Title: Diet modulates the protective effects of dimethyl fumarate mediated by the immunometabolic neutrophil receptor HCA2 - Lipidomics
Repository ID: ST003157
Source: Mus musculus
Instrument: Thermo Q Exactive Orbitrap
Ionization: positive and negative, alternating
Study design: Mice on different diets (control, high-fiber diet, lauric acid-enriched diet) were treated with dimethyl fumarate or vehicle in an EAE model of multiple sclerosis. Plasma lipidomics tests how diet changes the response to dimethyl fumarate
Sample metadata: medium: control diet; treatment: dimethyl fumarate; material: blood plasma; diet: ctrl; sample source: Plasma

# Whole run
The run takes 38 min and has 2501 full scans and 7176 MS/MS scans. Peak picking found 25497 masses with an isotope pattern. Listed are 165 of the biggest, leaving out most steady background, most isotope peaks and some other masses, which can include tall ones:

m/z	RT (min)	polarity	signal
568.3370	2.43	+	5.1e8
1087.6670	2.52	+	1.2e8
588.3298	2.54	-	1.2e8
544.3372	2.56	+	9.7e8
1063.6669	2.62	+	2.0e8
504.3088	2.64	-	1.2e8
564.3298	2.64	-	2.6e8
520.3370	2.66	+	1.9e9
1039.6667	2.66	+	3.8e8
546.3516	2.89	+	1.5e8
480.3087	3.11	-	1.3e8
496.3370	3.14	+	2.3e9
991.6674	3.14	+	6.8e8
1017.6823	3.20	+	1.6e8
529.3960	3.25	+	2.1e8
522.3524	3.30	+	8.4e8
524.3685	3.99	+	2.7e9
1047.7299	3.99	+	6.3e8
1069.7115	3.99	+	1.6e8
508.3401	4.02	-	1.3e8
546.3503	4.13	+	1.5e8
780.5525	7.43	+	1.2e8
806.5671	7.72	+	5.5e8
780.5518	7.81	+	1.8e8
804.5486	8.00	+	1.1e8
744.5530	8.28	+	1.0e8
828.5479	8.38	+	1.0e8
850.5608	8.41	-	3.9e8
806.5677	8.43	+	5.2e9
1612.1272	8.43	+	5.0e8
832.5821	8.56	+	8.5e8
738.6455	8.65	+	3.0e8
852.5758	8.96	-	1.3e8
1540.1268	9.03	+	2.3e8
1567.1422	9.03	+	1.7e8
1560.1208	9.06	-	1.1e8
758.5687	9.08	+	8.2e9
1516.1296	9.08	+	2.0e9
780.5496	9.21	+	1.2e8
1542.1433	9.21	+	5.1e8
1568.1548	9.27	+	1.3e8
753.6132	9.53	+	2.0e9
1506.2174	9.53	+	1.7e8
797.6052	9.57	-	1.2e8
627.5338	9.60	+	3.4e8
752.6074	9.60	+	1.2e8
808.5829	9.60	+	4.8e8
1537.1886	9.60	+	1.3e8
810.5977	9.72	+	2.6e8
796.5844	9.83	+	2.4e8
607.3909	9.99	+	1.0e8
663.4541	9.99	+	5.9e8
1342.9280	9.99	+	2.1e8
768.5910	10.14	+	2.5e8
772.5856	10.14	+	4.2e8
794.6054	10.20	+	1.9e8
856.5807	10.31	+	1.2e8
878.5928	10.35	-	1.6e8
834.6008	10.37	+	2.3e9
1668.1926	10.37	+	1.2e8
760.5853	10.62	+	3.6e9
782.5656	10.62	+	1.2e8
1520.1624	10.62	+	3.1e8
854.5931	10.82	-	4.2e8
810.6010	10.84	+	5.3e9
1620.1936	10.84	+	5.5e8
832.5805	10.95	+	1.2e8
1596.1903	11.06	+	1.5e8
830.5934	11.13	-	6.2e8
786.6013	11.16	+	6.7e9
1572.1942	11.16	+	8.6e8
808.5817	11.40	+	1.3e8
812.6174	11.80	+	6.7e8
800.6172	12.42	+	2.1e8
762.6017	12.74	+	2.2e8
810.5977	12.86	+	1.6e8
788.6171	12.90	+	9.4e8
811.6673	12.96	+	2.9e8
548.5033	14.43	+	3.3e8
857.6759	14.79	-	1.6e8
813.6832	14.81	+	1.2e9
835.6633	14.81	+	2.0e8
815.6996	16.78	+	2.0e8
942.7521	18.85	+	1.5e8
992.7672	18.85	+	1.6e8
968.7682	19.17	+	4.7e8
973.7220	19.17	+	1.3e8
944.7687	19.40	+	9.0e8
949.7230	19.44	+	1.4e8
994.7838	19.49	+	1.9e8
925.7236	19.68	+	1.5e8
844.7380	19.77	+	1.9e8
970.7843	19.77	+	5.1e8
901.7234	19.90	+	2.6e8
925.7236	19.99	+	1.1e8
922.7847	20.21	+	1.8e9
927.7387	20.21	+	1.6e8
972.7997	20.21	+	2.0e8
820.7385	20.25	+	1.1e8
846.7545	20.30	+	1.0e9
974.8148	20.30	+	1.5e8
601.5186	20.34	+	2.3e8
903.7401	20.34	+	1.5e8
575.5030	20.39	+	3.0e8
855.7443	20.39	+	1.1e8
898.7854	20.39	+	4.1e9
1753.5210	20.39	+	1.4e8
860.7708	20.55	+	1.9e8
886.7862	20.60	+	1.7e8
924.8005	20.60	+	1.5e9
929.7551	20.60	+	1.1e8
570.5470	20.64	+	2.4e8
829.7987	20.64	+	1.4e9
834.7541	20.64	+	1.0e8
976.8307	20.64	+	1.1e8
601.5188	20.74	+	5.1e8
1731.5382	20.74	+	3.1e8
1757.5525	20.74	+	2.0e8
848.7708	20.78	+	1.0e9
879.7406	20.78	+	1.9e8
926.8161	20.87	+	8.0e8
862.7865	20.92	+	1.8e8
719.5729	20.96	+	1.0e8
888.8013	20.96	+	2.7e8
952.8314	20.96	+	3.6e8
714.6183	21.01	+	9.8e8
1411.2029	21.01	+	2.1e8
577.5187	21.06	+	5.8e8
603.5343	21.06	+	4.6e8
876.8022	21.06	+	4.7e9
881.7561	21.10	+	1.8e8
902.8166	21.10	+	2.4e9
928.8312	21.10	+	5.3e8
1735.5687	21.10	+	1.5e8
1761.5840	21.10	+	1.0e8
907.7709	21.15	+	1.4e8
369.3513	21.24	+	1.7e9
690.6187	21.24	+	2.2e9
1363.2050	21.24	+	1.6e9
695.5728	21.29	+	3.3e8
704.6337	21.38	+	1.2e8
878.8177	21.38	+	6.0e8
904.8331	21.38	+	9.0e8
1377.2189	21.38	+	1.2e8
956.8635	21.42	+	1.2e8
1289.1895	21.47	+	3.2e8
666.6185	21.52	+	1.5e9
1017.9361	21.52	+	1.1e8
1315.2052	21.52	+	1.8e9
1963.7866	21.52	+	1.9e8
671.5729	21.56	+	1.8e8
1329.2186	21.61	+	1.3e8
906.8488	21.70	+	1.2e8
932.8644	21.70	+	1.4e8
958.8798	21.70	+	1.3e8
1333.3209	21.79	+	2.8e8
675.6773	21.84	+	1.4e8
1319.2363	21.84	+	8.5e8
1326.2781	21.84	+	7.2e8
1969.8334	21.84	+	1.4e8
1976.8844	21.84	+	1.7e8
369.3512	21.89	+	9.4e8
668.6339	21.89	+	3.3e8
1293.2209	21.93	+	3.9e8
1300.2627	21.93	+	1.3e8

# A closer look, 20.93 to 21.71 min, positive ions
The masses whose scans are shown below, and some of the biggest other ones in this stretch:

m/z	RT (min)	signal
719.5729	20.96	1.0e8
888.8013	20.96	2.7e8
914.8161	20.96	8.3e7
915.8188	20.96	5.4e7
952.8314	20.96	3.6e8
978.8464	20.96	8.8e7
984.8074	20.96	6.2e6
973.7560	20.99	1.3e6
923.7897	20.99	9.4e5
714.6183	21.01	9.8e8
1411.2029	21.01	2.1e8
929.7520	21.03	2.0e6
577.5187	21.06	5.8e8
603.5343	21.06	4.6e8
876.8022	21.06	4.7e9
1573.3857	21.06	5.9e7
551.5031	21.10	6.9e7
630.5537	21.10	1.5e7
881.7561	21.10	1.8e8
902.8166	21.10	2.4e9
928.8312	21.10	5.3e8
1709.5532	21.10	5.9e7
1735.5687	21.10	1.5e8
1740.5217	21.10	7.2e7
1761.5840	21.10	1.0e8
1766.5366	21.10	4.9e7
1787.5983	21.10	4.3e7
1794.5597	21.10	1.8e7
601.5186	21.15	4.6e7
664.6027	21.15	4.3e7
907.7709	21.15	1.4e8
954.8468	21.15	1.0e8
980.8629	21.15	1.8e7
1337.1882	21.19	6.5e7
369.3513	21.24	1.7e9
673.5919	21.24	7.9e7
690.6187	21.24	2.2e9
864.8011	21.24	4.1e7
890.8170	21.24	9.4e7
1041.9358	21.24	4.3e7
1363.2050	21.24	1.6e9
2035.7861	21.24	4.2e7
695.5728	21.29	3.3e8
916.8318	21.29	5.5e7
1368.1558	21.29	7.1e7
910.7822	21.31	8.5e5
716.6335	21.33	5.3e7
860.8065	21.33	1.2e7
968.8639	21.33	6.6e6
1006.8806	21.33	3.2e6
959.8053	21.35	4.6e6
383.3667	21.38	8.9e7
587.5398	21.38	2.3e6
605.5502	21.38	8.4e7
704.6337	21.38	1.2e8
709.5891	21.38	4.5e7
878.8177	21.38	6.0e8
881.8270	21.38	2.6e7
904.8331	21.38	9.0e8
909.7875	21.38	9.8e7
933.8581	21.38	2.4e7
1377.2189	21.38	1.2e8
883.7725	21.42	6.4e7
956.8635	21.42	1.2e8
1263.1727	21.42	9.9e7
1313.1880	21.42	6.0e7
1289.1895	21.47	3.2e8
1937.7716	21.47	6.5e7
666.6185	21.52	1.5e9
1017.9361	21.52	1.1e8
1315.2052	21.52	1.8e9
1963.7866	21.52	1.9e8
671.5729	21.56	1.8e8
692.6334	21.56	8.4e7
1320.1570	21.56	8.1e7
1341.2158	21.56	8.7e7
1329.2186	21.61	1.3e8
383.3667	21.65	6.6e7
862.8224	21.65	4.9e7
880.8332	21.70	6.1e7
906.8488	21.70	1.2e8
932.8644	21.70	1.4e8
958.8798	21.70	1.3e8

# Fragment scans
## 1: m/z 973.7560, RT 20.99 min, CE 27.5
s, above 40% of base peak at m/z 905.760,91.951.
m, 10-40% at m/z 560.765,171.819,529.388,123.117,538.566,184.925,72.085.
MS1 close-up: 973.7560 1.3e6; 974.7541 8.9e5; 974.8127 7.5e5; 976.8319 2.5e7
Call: Best ion formula, uncertain: C61H106KO6+. This ion alone may not settle the call.

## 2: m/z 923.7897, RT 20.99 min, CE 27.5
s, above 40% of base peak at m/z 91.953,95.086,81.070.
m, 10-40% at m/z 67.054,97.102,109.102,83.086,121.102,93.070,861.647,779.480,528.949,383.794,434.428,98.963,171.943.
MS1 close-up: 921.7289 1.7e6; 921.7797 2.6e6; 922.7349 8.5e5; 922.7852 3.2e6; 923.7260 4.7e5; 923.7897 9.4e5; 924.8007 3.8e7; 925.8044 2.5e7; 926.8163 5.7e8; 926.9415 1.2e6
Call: Composition C59H104NO6+; not identified further. Likely class: Glycerolipids. The selected precursor is its M+1 isotope peak.

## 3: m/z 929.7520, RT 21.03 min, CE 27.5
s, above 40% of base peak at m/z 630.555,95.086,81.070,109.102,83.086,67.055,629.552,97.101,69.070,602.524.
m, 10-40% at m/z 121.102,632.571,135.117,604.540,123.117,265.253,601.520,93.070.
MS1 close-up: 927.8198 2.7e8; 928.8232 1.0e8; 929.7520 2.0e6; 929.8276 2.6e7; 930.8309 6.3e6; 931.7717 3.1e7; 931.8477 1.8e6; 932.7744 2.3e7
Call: Best ion formula, uncertain: C59H102NaO6+. The spectrum may be mixed.
Peak assignments:
m/z 135.117 C10H15+
m/z 123.117 C9H15+
m/z 121.102 C9H13+
m/z 109.102 C8H13+
m/z 97.101 C7H13+
m/z 95.086 C7H11+
m/z 93.070 C7H9+
m/z 83.086 C6H11+
m/z 81.070 C6H9+
m/z 69.070 C5H9+
m/z 67.055 C5H7+

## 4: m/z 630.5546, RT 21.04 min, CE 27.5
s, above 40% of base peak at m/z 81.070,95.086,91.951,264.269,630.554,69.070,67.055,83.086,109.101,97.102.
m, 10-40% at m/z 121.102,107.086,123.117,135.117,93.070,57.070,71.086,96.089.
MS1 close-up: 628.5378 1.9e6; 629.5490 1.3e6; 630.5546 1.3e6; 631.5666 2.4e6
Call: Best ion formula, uncertain: C41H73O4+.

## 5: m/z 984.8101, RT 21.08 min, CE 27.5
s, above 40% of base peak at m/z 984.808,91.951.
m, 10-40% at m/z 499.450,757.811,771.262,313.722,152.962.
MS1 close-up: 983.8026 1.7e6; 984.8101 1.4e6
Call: Best ion formula, uncertain: C63H108NaO6+. The selected precursor is its M+1 isotope peak.

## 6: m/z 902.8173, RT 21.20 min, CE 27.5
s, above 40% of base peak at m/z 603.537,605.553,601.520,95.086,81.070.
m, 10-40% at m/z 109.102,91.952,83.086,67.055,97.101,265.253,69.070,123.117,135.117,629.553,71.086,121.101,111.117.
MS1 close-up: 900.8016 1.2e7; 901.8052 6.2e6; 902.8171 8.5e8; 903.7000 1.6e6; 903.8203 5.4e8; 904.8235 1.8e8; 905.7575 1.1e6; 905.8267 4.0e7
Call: triacylglycerol; TG 54:3; C57H104O6; [M+NH4]+. Sum composition; the individual chains are not resolved.
Peak assignments:
m/z 629.553 C41H73O4+
m/z 605.553 C39H73O4+
m/z 603.537 C39H71O4+
m/z 601.520 C39H69O4+
m/z 265.253 C18H33O+
m/z 135.117 C10H15+
m/z 123.117 C9H15+
m/z 121.101 C9H13+
m/z 111.117 C8H15+
m/z 109.102 C8H13+
m/z 97.101 C7H13+
m/z 95.086 C7H11+
m/z 83.086 C6H11+
m/z 81.070 C6H9+
m/z 71.086 C5H11+
m/z 69.070 C5H9+
m/z 67.055 C5H7+

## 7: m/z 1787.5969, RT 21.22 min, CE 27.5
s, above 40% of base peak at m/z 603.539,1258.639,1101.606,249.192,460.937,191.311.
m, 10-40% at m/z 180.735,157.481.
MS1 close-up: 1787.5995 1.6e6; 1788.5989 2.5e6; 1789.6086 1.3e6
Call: Elutes with scan 6, and the two masses fit one molecule, C57H104O6, as [M+NH4]+ there and [2M+NH4]+ here. That would make the ion C114H212NO12+.

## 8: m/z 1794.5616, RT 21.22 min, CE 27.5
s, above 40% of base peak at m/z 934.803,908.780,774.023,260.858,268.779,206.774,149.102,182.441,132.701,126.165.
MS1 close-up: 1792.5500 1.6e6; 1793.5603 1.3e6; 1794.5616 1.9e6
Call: Best ion formula, uncertain: C116H209O12+. This ion alone may not settle the call. Much of the strong signal is not assigned to this ion.

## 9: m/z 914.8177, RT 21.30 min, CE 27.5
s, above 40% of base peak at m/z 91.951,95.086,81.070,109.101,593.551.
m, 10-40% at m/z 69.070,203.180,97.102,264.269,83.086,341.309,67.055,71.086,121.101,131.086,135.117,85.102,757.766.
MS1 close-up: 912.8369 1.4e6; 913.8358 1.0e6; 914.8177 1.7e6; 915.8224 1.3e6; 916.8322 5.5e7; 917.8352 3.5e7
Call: Composition C58H108NO6+; not identified further. Likely class: Glycerolipids.
Peak assignments:
m/z 757.766 C55H97+
m/z 593.551 C38H73O4+
m/z 264.269 C18H34N+
m/z 203.180 C15H23+
m/z 135.117 C10H15+
m/z 131.086 C10H11+
m/z 121.101 C9H13+
m/z 109.101 C8H13+
m/z 97.102 C7H13+
m/z 95.086 C7H11+
m/z 85.102 C6H13+
m/z 83.086 C6H11+
m/z 81.070 C6H9+
m/z 71.086 C5H11+
m/z 69.070 C5H9+
m/z 67.055 C5H7+

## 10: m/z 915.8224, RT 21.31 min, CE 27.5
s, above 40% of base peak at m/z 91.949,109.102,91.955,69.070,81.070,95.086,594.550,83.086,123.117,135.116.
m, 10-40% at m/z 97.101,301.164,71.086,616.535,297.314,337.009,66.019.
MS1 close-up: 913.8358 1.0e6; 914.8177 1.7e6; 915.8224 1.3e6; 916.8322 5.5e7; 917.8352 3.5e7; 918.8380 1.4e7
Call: Composition C58H108NO6+; not identified further. Likely class: Glycerolipids. The selected precursor is its M+1 isotope peak.

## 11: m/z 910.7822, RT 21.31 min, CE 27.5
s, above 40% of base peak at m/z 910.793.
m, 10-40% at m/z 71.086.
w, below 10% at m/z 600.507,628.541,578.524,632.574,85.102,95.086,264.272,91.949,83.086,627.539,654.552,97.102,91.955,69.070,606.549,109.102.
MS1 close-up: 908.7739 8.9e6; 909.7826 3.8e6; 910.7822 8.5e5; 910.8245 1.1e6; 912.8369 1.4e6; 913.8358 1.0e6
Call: By mass alone: 109.102 C8H13+, 97.102 C7H13+, 95.086 C7H11+, 85.102 C6H13+, 83.086 C6H11+, 71.086 C5H11+, 69.070 C5H9+. The spectrum may be mixed.

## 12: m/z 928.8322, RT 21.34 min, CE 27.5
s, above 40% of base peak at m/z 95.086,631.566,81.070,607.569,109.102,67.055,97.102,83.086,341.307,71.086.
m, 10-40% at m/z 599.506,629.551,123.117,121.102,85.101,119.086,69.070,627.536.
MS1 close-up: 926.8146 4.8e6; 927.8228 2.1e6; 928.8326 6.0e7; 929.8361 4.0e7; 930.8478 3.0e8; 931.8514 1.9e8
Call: [M+NH4]+ of TG 56:4, C59H106O6 (rule-based lipid annotation). Sum composition; the individual chains are not resolved.
Peak assignments:
m/z 631.566 C41H75O4+
m/z 629.551 C41H73O4+
m/z 627.536 C41H71O4+
m/z 607.569 C39H75O4+
m/z 599.506 C39H67O4+
m/z 341.307 C21H41O3+
m/z 123.117 C9H15+
m/z 121.102 C9H13+
m/z 119.086 C9H11+
m/z 109.102 C8H13+
m/z 97.102 C7H13+
m/z 95.086 C7H11+
m/z 85.101 C6H13+
m/z 83.086 C6H11+
m/z 81.070 C6H9+
m/z 71.086 C5H11+
m/z 69.070 C5H9+
m/z 67.055 C5H7+

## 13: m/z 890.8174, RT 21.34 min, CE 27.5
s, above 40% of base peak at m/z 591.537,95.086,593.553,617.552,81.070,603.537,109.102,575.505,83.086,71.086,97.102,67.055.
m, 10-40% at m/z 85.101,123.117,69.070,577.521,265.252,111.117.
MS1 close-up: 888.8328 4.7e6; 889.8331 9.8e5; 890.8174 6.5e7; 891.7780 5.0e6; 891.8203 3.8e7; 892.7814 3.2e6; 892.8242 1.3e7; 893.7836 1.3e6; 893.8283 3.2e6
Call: Lipid: TG 53:2 (C56H104O6, [M+NH4]+). Only the total of carbons and double bonds is known.
Peak assignments:
m/z 617.552 C40H73O4+
m/z 603.537 C39H71O4+
m/z 593.553 C38H73O4+
m/z 591.537 C38H71O4+
m/z 577.521 C37H69O4+
m/z 575.505 C37H67O4+
m/z 265.252 C18H33O+
m/z 123.117 C9H15+
m/z 111.117 C8H15+
m/z 109.102 C8H13+
m/z 97.102 C7H13+
m/z 95.086 C7H11+
m/z 85.101 C6H13+
m/z 83.086 C6H11+
m/z 81.070 C6H9+
m/z 71.086 C5H11+
m/z 69.070 C5H9+
m/z 67.055 C5H7+

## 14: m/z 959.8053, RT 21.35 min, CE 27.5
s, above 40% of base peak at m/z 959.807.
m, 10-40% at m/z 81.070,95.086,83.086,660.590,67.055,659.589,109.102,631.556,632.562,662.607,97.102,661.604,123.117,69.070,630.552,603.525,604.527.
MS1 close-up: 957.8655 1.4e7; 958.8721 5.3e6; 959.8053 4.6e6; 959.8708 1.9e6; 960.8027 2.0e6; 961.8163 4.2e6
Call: Best ion formula, uncertain: C61H108NaO6+.
Peak assignments:
m/z 959.807 precursor
m/z 123.117 C9H15+
m/z 109.102 C8H13+
m/z 97.102 C7H13+
m/z 95.086 C7H11+
m/z 83.086 C6H11+
m/z 81.070 C6H9+
m/z 69.070 C5H9+
m/z 67.055 C5H7+

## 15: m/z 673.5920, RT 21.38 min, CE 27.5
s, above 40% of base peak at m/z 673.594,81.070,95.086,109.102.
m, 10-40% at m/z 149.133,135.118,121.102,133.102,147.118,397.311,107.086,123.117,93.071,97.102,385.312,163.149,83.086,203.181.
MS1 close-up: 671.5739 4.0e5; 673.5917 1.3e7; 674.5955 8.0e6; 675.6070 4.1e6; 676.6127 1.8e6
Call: Likely the lipid CE 20:4 (C47H76O2, [M+H]+).
Peak assignments:
m/z 673.594 precursor
m/z 397.311 C27H41O2+
m/z 385.312 C26H41O2+
m/z 203.181 C15H23+
m/z 163.149 C12H19+
m/z 149.133 C11H17+
m/z 147.118 C11H15+
m/z 135.118 C10H15+
m/z 133.102 C10H13+
m/z 123.117 C9H15+
m/z 121.102 C9H13+
m/z 109.102 C8H13+
m/z 107.086 C8H11+
m/z 97.102 C7H13+
m/z 95.086 C7H11+
m/z 93.071 C7H9+
m/z 83.086 C6H11+
m/z 81.070 C6H9+

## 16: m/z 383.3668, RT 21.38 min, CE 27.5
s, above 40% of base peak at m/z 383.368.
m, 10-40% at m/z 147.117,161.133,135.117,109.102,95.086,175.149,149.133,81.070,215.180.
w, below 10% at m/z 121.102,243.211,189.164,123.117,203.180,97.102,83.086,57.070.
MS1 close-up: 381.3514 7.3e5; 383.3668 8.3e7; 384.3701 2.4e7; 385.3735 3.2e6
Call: Composition C28H47+; not identified further. Likely class: Steroids and steroid derivatives.
Peak assignments:
m/z 383.368 precursor
m/z 243.211 C18H27+
m/z 215.180 C16H23+
m/z 203.180 C15H23+
m/z 189.164 C14H21+
m/z 175.149 C13H19+
m/z 161.133 C12H17+
m/z 149.133 C11H17+
m/z 147.117 C11H15+
m/z 135.117 C10H15+
m/z 123.117 C9H15+
m/z 121.102 C9H13+
m/z 109.102 C8H13+
m/z 97.102 C7H13+
m/z 95.086 C7H11+
m/z 83.086 C6H11+
m/z 81.070 C6H9+
m/z 57.070 C4H9+

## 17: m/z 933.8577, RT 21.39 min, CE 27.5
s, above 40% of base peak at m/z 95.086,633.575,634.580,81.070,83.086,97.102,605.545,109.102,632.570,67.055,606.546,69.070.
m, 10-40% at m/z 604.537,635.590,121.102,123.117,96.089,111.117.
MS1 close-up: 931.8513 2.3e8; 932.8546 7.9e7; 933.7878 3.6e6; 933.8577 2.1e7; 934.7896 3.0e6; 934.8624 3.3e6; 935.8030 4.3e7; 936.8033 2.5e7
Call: Composition C58H113N2O6+; not identified further. This ion alone may not settle the call.
Peak assignments:
m/z 634.580 C40H76NO4+
m/z 633.575 C36H77N2O6+
m/z 606.546 C38H72NO4+
m/z 605.545 C34H73N2O6+
m/z 123.117 C9H15+
m/z 121.102 C9H13+
m/z 111.117 C8H15+
m/z 109.102 C8H13+
m/z 97.102 C7H13+
m/z 95.086 C7H11+
m/z 83.086 C6H11+
m/z 81.070 C6H9+
m/z 69.070 C5H9+
m/z 67.055 C5H7+

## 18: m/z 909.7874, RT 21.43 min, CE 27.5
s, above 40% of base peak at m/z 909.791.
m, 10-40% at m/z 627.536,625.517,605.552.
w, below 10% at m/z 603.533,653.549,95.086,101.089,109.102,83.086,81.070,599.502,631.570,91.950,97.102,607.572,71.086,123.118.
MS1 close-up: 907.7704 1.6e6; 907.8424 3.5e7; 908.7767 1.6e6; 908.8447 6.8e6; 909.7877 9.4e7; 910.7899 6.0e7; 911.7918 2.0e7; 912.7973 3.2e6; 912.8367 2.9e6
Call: Likely formula C57H106O6 ([M+Na]+, ion C57H106NaO6+). Likely class: Glycerolipids.
Peak assignments:
m/z 909.791 precursor
m/z 653.549 C41H74NaO4+
m/z 625.517 C39H70NaO4+
m/z 607.572 C39H75O4+
m/z 123.118 C9H15+
m/z 109.102 C8H13+
m/z 97.102 C7H13+
m/z 95.086 C7H11+
m/z 83.086 C6H11+
m/z 81.070 C6H9+
m/z 71.086 C5H11+

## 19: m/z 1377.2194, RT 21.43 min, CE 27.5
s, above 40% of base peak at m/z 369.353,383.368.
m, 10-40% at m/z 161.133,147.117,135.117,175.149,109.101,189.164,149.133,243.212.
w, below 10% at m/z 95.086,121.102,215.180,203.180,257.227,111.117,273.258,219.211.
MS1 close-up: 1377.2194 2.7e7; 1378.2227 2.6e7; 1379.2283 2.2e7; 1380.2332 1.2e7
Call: By mass alone: 161.133 C12H17+, 149.133 C11H17+, 147.117 C11H15+, 135.117 C10H15+, 121.102 C9H13+, 111.117 C8H15+, 109.101 C8H13+, 95.086 C7H11+.

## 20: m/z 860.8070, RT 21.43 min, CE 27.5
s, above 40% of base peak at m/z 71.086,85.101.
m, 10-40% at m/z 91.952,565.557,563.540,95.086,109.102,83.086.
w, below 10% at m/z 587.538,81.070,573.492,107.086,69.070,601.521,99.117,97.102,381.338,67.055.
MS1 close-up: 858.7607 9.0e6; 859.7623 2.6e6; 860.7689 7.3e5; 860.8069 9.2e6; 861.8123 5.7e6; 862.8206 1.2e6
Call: Best ion formula, uncertain: C55H106NO5+. This ion alone may not settle the call.
Peak assignments:
m/z 587.538 C39H71O3+
m/z 565.557 C37H73O3+
m/z 563.540 C37H71O3+
m/z 381.338 C24H45O3+
m/z 109.102 C8H13+
m/z 107.086 C8H11+
m/z 99.117 C7H15+
m/z 97.102 C7H13+
m/z 95.086 C7H11+
m/z 85.101 C6H13+
m/z 83.086 C6H11+
m/z 81.070 C6H9+
m/z 71.086 C5H11+
m/z 69.070 C5H9+
m/z 67.055 C5H7+

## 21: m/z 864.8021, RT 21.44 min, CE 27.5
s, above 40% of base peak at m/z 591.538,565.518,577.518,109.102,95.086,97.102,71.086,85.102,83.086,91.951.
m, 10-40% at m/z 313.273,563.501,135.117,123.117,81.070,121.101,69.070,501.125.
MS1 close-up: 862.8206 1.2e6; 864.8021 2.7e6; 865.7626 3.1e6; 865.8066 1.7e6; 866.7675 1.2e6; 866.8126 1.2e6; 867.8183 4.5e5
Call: Level 3: TG 51:1 | C54H102O6 | [M+NH4]+. Sum composition; the individual chains are not resolved.
Peak assignments:
m/z 591.538 C38H71O4+
m/z 577.518 C37H69O4+
m/z 565.518 C36H69O4+
m/z 563.501 C36H67O4+
m/z 313.273 C19H37O3+
m/z 135.117 C10H15+
m/z 123.117 C9H15+
m/z 121.101 C9H13+
m/z 109.102 C8H13+
m/z 97.102 C7H13+
m/z 95.086 C7H11+
m/z 85.102 C6H13+
m/z 83.086 C6H11+
m/z 81.070 C6H9+
m/z 71.086 C5H11+
m/z 69.070 C5H9+

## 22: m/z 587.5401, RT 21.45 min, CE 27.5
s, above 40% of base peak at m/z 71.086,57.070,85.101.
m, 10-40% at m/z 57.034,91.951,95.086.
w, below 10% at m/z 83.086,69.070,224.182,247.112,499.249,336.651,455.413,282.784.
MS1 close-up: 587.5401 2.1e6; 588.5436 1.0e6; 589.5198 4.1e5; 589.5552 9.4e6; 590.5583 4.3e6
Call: By mass alone: 95.086 C7H11+, 85.101 C6H13+, 83.086 C6H11+, 71.086 C5H11+, 69.070 C5H9+, 57.070 C4H9+, 57.034 C3H5O+.

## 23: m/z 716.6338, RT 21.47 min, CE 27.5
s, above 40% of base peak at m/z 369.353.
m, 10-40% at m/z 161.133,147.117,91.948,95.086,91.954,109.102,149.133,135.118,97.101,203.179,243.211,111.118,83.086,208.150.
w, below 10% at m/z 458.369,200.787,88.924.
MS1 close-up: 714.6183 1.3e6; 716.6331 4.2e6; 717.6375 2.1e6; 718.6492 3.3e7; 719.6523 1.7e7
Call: Lipid: CE 22:5 (C49H78O2, [M+NH4]+).
Peak assignments:
m/z 369.353 C27H45+
m/z 243.211 C18H27+
m/z 203.179 C15H23+
m/z 161.133 C12H17+
m/z 149.133 C11H17+
m/z 147.117 C11H15+
m/z 135.118 C10H15+
m/z 111.118 C8H15+
m/z 109.102 C8H13+
m/z 97.101 C7H13+
m/z 95.086 C7H11+
m/z 83.086 C6H11+

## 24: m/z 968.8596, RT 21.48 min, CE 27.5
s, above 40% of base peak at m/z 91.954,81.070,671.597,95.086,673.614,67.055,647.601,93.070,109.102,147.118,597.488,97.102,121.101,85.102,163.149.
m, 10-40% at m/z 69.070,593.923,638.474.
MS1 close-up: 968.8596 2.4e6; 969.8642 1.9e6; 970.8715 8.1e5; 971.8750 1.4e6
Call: Best ion formula, uncertain: C62H114NO6+. Likely class: Glycerolipids.
Peak assignments:
m/z 673.614 C44H81O4+
m/z 671.597 C44H79O4+
m/z 647.601 C42H79O4+
m/z 597.488 C39H65O4+
m/z 163.149 C12H19+
m/z 147.118 C11H15+
m/z 121.101 C9H13+
m/z 109.102 C8H13+
m/z 97.102 C7H13+
m/z 95.086 C7H11+
m/z 93.070 C7H9+
m/z 85.102 C6H13+
m/z 81.070 C6H9+
m/z 69.070 C5H9+
m/z 67.055 C5H7+

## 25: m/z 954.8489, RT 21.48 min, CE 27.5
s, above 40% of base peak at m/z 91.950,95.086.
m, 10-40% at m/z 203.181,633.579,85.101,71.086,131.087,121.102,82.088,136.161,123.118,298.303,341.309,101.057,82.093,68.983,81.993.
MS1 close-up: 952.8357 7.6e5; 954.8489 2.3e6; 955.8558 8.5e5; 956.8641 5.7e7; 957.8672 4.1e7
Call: Composition C61H112NO6+; not identified further. Likely class: Glycerolipids.
Peak assignments:
m/z 633.579 C41H77O4+
m/z 203.181 C15H23+
m/z 131.087 C10H11+
m/z 123.118 C9H15+
m/z 121.102 C9H13+
m/z 95.086 C7H11+
m/z 85.101 C6H13+
m/z 71.086 C5H11+

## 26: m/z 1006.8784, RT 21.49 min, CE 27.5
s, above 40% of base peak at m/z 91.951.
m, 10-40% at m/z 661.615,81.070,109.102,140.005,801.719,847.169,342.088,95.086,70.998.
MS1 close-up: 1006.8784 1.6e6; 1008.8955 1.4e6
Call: Best ion formula, uncertain: C65H116NO6+. Much of the strong signal is not assigned to this ion.

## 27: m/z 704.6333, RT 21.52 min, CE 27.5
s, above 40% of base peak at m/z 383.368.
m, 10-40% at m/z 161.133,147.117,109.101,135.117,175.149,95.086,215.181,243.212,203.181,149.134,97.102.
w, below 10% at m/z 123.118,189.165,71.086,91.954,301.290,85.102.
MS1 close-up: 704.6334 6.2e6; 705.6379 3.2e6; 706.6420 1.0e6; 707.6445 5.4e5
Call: Likely formula C48H78O2 ([M+NH4]+, ion C48H82NO2+). Likely class: Steroids and steroid derivatives.
Peak assignments:
m/z 383.368 C28H47+
m/z 301.290 C22H37+
m/z 243.212 C18H27+
m/z 215.181 C16H23+
m/z 203.181 C15H23+
m/z 189.165 C14H21+
m/z 175.149 C13H19+
m/z 161.133 C12H17+
m/z 149.134 C11H17+
m/z 147.117 C11H15+
m/z 135.117 C10H15+
m/z 123.118 C9H15+
m/z 109.101 C8H13+
m/z 97.102 C7H13+
m/z 95.086 C7H11+
m/z 85.102 C6H13+
m/z 71.086 C5H11+
Possible structures for C48H78O2 [M+NH4]+ (probability):
CCCCCC=CCC=CCC=CCCCCCCC(=O)OC1CCC2(C)C(=CCC3C2CCC2(C)C(C(C)C=CC(C)C(C)C)CCC32)C1 0.11
CCC=CCC=CCC=CCC=CCCCCCC(=O)OC1CCC2(C)C(=CCC3C2CCC2(C)C(C(C)CCC(CC)C(C)C)CCC32)C1 0.04
other 0.85

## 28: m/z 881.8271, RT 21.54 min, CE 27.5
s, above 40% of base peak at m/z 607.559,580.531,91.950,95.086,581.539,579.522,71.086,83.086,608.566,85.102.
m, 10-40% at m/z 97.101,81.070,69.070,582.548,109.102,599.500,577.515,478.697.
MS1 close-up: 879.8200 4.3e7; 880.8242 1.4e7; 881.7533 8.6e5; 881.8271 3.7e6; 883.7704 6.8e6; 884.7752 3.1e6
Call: By mass alone: 109.102 C8H13+, 97.101 C7H13+, 95.086 C7H11+, 85.102 C6H13+, 83.086 C6H11+, 81.070 C6H9+, 71.086 C5H11+, 69.070 C5H9+.

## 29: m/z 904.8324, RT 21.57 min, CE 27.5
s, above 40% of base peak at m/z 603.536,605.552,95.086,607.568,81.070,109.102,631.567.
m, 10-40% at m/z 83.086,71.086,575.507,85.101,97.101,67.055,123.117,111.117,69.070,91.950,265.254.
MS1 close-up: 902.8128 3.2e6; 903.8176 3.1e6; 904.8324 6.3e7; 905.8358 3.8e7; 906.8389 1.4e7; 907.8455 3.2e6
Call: Appears at about the same time as scan 18, and the two masses fit one molecule, C57H106O6, as [M+Na]+ there and [M+NH4]+ here. Lipid: TG 54:2 (C57H106O6, [M+NH4]+). Only the total of carbons and double bonds is known.
Peak assignments:
m/z 631.567 C41H75O4+
m/z 607.568 C39H75O4+
m/z 605.552 C39H73O4+
m/z 603.536 C39H71O4+
m/z 575.507 C37H67O4+
m/z 265.254 C18H33O+
m/z 123.117 C9H15+
m/z 111.117 C8H15+
m/z 109.102 C8H13+
m/z 97.101 C7H13+
m/z 95.086 C7H11+
m/z 85.101 C6H13+
m/z 83.086 C6H11+
m/z 81.070 C6H9+
m/z 71.086 C5H11+
m/z 69.070 C5H9+
m/z 67.055 C5H7+

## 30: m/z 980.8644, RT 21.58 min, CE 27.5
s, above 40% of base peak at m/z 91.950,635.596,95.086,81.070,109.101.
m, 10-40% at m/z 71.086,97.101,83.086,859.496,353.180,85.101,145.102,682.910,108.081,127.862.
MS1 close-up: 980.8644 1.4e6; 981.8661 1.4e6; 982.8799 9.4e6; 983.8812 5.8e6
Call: Best ion formula, uncertain: C63H114NO6+.
Peak assignments:
m/z 635.596 C41H79O4+
m/z 145.102 C11H13+
m/z 109.101 C8H13+
m/z 97.101 C7H13+
m/z 95.086 C7H11+
m/z 85.101 C6H13+
m/z 83.086 C6H11+
m/z 81.070 C6H9+
m/z 71.086 C5H11+

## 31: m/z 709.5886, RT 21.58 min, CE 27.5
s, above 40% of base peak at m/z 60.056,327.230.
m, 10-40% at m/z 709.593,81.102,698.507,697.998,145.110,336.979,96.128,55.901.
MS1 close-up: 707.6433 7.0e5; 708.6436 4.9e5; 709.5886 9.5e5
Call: Elutes with scan 27, and together they fit one molecule, C48H78O2, as [M+NH4]+ there and [M+Na]+ here. [M+Na]+ of C48H78O2; probably SE 28:1/20:4, CCC=CCC=CCC=CCC=CCCCCCCC(=O)OC1CCC2(C)C(=CCC3C2CCC2(C)C(C(C)CCC(C)C(C)C)CCC32)C1 or a near isomer. This ion alone may not settle the call.

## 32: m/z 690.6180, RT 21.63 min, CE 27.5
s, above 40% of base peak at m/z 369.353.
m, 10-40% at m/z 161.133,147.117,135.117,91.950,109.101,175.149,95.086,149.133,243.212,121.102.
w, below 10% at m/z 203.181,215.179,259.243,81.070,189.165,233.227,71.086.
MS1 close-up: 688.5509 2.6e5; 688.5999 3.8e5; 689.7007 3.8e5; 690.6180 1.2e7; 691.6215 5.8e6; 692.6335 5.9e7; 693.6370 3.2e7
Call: This mass peaks at the same time as that of scan 15, and together they fit one molecule, C47H76O2, as [M+H]+ there and [M+NH4]+ here. [M+NH4]+ of CE 20:4, C47H76O2 (rule-based lipid annotation).
Peak assignments:
m/z 369.353 C27H45+
m/z 259.243 C19H31+
m/z 243.212 C18H27+
m/z 233.227 C17H29+
m/z 215.179 C16H23+
m/z 203.181 C15H23+
m/z 189.165 C14H21+
m/z 175.149 C13H19+
m/z 161.133 C12H17+
m/z 149.133 C11H17+
m/z 147.117 C11H15+
m/z 135.117 C10H15+
m/z 121.102 C9H13+
m/z 109.101 C8H13+
m/z 95.086 C7H11+
m/z 81.070 C6H9+
m/z 71.086 C5H11+

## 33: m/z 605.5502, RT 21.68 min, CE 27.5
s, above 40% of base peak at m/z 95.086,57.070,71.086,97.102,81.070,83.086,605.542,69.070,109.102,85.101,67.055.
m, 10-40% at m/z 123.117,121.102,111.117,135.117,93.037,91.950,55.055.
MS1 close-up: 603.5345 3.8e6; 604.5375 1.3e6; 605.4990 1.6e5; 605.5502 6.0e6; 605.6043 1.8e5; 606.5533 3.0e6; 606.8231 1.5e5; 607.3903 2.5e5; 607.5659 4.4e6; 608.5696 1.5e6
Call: Comes out with scan 29, whose fragments include this mass, so it may be a piece broken off in the ion source. Going by this scan only: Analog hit: DG 34:1 | [M+H-H2O]+ | delta +28.0313 | +C2H4. Ion formula C39H73O4+. Most simply C2H4 more (chain two carbons longer, or two methyls), position undetermined. The scaffold is a hypothesis.
Peak assignments:
m/z 135.117 C10H15+
m/z 123.117 C9H15+
m/z 121.102 C9H13+
m/z 111.117 C8H15+
m/z 109.102 C8H13+
m/z 97.102 C7H13+
m/z 95.086 C7H11+
m/z 85.101 C6H13+
m/z 83.086 C6H11+
m/z 81.070 C6H9+
m/z 71.086 C5H11+
m/z 69.070 C5H9+
m/z 67.055 C5H7+
m/z 57.070 C4H9+
m/z 55.055 C4H7+

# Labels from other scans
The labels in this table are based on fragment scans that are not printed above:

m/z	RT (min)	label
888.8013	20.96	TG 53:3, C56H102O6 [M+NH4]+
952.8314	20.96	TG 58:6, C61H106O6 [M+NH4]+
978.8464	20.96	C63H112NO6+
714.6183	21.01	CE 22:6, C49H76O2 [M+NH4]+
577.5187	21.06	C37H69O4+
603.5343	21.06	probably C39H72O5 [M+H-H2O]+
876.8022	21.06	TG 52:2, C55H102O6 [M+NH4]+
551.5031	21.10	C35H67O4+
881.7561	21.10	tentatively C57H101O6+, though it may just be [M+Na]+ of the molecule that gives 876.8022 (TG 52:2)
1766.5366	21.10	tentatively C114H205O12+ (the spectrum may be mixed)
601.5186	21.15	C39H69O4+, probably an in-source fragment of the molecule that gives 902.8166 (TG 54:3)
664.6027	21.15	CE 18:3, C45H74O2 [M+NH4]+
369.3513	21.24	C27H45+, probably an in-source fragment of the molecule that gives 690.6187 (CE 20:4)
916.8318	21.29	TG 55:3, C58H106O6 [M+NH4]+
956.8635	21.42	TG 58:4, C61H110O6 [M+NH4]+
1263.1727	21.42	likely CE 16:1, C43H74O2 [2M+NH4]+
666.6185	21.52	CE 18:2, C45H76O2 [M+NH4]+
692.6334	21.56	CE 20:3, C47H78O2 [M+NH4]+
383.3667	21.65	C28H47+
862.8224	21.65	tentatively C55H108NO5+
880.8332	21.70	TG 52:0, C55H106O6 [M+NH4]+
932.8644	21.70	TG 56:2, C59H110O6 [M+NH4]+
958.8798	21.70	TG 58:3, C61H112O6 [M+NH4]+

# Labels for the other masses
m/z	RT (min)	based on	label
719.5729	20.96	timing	probably [M+Na]+ of the molecule that gives 714.6183 (CE 22:6)
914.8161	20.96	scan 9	C58H108NO6+
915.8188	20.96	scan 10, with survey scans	probably an isotope peak of 914.8161
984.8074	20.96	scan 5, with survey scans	probably an isotope peak of 983.8014
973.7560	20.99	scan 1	tentatively C61H106KO6+
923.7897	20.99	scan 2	perhaps an isotope peak of C59H104NO6+
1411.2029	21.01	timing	probably [2M+NH4]+ of the molecule that gives 714.6183 (CE 22:6)
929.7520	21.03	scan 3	tentatively C59H102NaO6+ (the spectrum may be mixed)
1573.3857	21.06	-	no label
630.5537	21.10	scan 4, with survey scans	probably an isotope peak of 629.5498
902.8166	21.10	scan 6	TG 54:3, C57H104O6 [M+NH4]+
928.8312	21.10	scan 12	TG 56:4, C59H106O6 [M+NH4]+
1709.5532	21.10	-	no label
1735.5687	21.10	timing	probably [2M+NH4]+ of the molecule that gives 876.8022 (TG 52:2)
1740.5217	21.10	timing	probably [2M+Na]+ of the molecule that gives 876.8022 (TG 52:2)
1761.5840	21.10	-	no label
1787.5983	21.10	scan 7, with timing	probably [2M+NH4]+ of the molecule that gives 902.8166 (TG 54:3)
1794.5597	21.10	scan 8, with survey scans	probably an isotope peak of 1792.5511, and not the ion that its scan alone suggests
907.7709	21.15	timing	probably [M+Na]+ of the molecule that gives 902.8166 (TG 54:3)
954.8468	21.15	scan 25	C61H112NO6+
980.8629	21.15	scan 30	tentatively C63H114NO6+
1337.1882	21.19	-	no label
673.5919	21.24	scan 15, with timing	probably [M+H]+ of the molecule that gives 690.6187 (CE 20:4)
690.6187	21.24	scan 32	CE 20:4, C47H76O2 [M+NH4]+
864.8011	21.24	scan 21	TG 51:1, C54H102O6 [M+NH4]+
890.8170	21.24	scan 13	TG 53:2, C56H104O6 [M+NH4]+
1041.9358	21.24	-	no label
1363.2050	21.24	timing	probably [2M+NH4]+ of the molecule that gives 690.6187 (CE 20:4)
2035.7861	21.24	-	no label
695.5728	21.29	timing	probably [M+Na]+ of the molecule that gives 690.6187 (CE 20:4)
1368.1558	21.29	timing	probably [2M+Na]+ of the molecule that gives 690.6187 (CE 20:4)
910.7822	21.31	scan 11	no label
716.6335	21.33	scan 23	CE 22:5, C49H78O2 [M+NH4]+
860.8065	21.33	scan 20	tentatively C55H106NO5+
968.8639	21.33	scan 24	tentatively C62H114NO6+
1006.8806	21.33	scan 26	tentatively C65H116NO6+ (the spectrum may be mixed)
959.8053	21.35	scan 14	tentatively C61H108NaO6+
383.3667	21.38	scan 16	C28H47+
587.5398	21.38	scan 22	no label
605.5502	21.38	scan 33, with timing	C39H73O4+, probably an in-source fragment of the molecule that gives 904.8331 (TG 54:2)
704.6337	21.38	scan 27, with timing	probably [M+NH4]+ of the molecule that gives 709.5891 (likely SE 28:1/20:4 or an isomer)
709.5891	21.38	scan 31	likely SE 28:1/20:4 or an isomer, C48H78O2 [M+Na]+
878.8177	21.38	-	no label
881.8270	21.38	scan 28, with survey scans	probably an isotope peak of 878.8177
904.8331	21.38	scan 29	TG 54:2, C57H106O6 [M+NH4]+
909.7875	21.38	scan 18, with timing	probably [M+Na]+ of the molecule that gives 904.8331 (TG 54:2)
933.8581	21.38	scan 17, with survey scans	probably an isotope peak of 930.8480, and not the ion that its scan alone suggests
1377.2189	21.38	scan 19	no label
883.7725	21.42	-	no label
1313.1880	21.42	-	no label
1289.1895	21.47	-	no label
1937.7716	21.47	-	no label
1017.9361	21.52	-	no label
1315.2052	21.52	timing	probably [2M+NH4]+ of the molecule that gives 666.6185 (CE 18:2)
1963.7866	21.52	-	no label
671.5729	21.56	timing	probably [M+Na]+ of the molecule that gives 666.6185 (CE 18:2)
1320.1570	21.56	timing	probably [2M+Na]+ of the molecule that gives 666.6185 (CE 18:2)
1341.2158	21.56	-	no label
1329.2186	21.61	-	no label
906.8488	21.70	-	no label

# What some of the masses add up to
- At 21.01 min, 3 masses probably come from one molecule, CE 22:6 (C49H76O2): 714.6183 [M+NH4]+, 719.5729 [M+Na]+ and 1411.2029 [2M+NH4]+.
- At 21.06 min, 3 masses probably come from one molecule, TG 52:2 (C55H102O6): 876.8022 [M+NH4]+, 1740.5217 [2M+Na]+ and 1735.5687 [2M+NH4]+.
- At 21.10 min, 4 masses probably come from one molecule, TG 54:3 (C57H104O6): 902.8166 [M+NH4]+, 907.7709 [M+Na]+, 1787.5983 [2M+NH4]+ and 601.5186 fragment.
- At 21.24 min, 6 masses probably come from one molecule, CE 20:4 (C47H76O2): 690.6187 [M+NH4]+, 673.5919 [M+H]+, 695.5728 [M+Na]+, 1368.1558 [2M+Na]+, 1363.2050 [2M+NH4]+ and 369.3513 fragment.
- At 21.38 min, 3 masses probably come from one molecule, TG 54:2 (C57H106O6): 904.8331 [M+NH4]+, 909.7875 [M+Na]+ and 605.5502 fragment.
- At 21.38 min, 2 masses probably come from one molecule, likely SE 28:1/20:4 or an isomer (C48H78O2): 709.5891 [M+Na]+ and 704.6337 [M+NH4]+.
- At 21.52 min, 4 masses probably come from one molecule, CE 18:2 (C45H76O2): 666.6185 [M+NH4]+, 671.5729 [M+Na]+, 1320.1570 [2M+Na]+ and 1315.2052 [2M+NH4]+.